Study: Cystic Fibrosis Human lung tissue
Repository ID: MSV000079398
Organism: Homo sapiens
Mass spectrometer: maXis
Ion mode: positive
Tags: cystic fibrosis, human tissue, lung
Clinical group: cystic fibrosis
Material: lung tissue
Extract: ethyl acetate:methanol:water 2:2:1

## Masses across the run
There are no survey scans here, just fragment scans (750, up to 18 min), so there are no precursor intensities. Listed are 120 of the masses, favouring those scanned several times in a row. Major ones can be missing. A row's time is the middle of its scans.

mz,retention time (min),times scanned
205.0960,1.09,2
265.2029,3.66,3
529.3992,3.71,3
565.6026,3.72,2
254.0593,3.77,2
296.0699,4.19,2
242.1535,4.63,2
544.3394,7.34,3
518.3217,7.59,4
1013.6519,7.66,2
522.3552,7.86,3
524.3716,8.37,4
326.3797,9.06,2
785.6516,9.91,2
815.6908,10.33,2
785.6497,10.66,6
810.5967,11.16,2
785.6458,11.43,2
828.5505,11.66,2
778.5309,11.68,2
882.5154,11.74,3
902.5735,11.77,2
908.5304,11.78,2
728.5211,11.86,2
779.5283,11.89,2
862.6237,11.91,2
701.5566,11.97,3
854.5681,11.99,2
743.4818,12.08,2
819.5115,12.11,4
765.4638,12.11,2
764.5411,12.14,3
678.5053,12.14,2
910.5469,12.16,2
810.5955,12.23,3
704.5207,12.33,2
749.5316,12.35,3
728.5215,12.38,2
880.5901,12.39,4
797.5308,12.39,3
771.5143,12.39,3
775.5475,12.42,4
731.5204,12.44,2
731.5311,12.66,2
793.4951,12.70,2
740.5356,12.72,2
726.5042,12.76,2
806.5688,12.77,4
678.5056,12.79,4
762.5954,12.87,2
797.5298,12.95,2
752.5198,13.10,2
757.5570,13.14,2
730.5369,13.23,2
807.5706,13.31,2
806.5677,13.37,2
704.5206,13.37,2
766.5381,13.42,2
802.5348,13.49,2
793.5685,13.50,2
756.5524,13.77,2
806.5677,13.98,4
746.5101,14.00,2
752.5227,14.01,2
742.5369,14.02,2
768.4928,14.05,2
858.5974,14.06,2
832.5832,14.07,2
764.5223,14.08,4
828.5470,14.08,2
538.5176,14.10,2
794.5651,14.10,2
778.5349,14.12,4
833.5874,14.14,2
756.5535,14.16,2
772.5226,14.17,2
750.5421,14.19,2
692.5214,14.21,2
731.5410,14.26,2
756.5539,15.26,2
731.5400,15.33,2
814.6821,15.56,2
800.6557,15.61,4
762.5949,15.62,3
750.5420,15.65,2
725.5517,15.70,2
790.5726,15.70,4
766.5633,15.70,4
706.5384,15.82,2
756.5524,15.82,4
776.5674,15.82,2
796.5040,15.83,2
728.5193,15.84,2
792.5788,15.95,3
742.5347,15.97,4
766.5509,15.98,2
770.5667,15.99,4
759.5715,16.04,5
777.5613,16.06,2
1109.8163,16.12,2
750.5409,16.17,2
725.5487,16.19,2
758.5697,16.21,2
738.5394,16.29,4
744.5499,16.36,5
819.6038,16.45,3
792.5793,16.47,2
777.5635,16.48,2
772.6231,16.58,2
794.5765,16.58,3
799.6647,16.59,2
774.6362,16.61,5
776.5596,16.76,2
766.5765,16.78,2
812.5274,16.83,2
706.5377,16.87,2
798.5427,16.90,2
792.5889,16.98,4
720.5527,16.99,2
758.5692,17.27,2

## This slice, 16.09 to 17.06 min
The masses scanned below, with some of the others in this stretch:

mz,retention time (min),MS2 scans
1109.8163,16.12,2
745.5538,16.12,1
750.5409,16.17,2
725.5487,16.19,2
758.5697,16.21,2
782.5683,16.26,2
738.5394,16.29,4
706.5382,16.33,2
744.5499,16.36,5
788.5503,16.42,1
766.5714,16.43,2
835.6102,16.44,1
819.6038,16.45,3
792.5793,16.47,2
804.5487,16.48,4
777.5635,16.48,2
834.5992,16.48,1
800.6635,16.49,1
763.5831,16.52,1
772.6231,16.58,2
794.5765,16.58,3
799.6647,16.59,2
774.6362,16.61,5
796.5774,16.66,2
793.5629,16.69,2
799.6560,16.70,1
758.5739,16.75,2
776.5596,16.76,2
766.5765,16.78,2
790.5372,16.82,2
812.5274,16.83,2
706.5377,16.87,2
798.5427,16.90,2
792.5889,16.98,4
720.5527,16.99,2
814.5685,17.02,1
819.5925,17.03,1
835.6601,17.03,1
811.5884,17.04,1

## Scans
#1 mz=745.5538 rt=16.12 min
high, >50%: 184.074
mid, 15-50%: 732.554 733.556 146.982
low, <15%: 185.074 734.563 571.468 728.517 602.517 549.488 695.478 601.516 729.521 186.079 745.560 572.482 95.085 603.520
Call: Best ion formula, uncertain: C41H79NO8P+.

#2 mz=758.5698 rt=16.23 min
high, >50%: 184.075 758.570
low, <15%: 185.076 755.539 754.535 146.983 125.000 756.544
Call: [M+H]+ of PC 34:2, C42H80NO8P.

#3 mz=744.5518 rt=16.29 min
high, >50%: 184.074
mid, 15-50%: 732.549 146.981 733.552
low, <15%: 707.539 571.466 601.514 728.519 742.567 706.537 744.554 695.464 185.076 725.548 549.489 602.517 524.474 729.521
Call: Ion C41H79NO8P+, likely [M+H]+ of C41H78NO8P; structure open.
Peaks: m/z 549.489 C35H65O4+; m/z 706.537 C38H77NO8P+ (loss of C3H2); m/z 728.519 C40H75NO8P+ (loss of CH4); m/z 744.554 C41H79NO8P+ (precursor)

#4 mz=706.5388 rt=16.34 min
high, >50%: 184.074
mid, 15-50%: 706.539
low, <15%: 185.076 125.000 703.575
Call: Level 3: PC 30:0 | C38H76NO8P | [M+H]+.

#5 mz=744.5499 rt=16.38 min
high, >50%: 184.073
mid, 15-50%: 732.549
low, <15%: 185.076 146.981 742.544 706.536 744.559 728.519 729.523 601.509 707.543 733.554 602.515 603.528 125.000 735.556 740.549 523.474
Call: Ion C41H79NO8P+, likely [M+H]+ of C41H78NO8P; structure open. Class: Glycerophospholipids.
Peaks: m/z 602.515 C38H68NO4+; m/z 706.536 C38H77NO8P+ (loss of C3H2); m/z 728.519 C40H75NO8P+ (loss of CH4); m/z 744.559 C41H79NO8P+ (precursor)

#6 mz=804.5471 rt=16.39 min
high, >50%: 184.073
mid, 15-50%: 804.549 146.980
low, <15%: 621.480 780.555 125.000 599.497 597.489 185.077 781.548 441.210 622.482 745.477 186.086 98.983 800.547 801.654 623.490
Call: [M+H]+ of PC 38:7, C46H78NO8P.

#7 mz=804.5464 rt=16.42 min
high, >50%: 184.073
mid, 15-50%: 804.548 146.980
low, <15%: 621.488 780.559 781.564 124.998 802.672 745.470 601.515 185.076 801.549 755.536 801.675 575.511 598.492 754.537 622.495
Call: [M+H]+ of PC 38:7, C46H78NO8P.

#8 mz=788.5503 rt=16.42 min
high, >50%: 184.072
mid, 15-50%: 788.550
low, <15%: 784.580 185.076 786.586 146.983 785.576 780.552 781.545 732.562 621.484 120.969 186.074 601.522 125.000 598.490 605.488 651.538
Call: Best ion formula, uncertain: C44H80NNaO7P+. Class: Glycerophospholipids. This ion alone may not settle the call.
Peaks: m/z 120.969 C2H2O4P+; m/z 732.562 C42H80NNaO5P+ (loss of C2O2); m/z 788.550 C44H80NNaO7P+ (precursor)

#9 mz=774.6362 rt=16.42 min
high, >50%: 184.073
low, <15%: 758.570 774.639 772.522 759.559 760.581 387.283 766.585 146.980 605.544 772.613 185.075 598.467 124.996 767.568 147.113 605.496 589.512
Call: [M+H]+ of PC O-36:1, C44H88NO7P.

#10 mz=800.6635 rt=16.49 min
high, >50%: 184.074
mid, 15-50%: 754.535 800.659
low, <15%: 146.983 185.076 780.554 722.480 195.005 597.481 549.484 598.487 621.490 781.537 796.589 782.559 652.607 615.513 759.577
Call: Tentatively the lipid SM 40:3;O2 (C45H87N2O6P, [M+NH4]+).
Peaks: m/z 598.487 C30H69N3O6P+; m/z 615.513 C36H72O5P+; m/z 652.607 C44H78NO2+; m/z 800.659 C45H91N3O6P+ (precursor)

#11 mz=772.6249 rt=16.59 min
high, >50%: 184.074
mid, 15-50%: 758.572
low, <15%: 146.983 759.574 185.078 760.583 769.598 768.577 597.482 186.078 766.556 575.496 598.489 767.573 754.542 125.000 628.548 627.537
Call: Best ion formula, uncertain: C44H87NO7P+. Class: Glycerophospholipids.
Peaks: m/z 597.482 C32H70O7P+

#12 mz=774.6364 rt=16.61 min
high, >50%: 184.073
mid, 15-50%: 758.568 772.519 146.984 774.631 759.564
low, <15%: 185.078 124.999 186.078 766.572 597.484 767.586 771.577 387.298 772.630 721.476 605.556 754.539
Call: Ion C44H89NO7P+, likely [M+H]+ of C44H88NO7P; structure open. Class: Glycerophospholipids.
Peaks: m/z 597.484 C32H70O7P+; m/z 774.631 C44H89NO7P+ (precursor)

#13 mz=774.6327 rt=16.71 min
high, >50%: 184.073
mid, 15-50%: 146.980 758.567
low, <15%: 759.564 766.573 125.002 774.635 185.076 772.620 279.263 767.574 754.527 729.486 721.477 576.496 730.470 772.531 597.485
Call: Ion C44H89NO7P+, likely [M+H]+ of C44H88NO7P; structure open.

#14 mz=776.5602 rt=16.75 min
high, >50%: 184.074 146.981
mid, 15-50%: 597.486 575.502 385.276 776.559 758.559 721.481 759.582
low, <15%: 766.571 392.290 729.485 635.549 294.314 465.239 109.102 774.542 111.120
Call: The ion is C45H79NO7P+. Class: Glycerophospholipids.
Peaks: m/z 109.102 C8H13+; m/z 294.314 C20H40N+; m/z 392.290 C20H43NO4P+; m/z 465.239 C25H38O6P+; m/z 575.502 C37H67O4+; m/z 776.559 C45H79NO7P+ (precursor)

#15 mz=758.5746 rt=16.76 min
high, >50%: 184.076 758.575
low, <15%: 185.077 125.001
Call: [M+H]+ of PC 34:2, C42H80NO8P.

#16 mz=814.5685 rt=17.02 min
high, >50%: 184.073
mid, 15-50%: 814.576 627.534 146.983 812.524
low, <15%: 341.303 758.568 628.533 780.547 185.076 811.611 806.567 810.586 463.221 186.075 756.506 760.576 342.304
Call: Best ion formula, uncertain: C46H82NNaO7P+. This ion alone may not settle the call.
Peaks: m/z 341.303 C21H41O3+; m/z 463.221 C23H37NaO6P+; m/z 628.533 C40H70NO4+; m/z 814.576 C46H82NNaO7P+ (precursor)

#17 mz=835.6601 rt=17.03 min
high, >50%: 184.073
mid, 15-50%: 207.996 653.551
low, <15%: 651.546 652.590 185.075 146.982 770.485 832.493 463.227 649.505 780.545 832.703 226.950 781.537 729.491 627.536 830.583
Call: Best ion formula, uncertain: C47H93N2NaO6P+. This ion alone may not settle the call.
Peaks: m/z 649.505 C36H71N2NaO4P+

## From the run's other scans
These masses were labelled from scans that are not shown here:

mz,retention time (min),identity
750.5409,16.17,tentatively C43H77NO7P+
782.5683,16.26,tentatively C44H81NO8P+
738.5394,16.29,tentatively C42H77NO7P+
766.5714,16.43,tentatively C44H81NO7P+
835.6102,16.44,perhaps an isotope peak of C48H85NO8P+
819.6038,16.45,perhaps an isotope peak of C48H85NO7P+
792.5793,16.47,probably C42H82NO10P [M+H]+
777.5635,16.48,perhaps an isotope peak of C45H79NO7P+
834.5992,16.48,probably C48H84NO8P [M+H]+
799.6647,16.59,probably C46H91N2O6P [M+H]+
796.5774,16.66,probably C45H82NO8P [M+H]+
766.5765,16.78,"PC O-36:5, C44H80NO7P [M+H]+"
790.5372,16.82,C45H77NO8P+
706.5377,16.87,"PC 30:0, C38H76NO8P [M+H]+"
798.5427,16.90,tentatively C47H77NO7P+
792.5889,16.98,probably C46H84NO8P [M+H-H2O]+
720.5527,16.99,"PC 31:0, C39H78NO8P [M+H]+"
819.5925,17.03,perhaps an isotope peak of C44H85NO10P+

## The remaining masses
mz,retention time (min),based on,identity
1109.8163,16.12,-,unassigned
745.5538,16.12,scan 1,perhaps an isotope peak of C41H79NO8P+
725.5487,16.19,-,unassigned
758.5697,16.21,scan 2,"PC 34:2, C42H80NO8P [M+H]+"
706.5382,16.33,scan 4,"PC 30:0, C38H76NO8P [M+H]+"
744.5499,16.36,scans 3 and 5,probably C41H78NO8P [M+H]+
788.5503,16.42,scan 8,tentatively C44H80NNaO7P+
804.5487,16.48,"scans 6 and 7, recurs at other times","PC 38:7, C46H78NO8P [M+H]+ (perhaps background, or a peak's tail)"
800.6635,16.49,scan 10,"tentatively SM 40:3;O2, C45H87N2O6P [M+NH4]+"
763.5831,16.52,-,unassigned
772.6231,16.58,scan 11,tentatively C44H87NO7P+
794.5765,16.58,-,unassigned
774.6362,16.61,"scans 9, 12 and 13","PC O-36:1, C44H88NO7P [M+H]+"
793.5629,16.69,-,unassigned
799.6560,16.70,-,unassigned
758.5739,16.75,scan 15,"PC 34:2, C42H80NO8P [M+H]+"
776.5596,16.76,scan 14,C45H79NO7P+
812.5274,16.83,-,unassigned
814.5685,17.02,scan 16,tentatively C46H82NNaO7P+
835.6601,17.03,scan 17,tentatively C47H93N2NaO6P+
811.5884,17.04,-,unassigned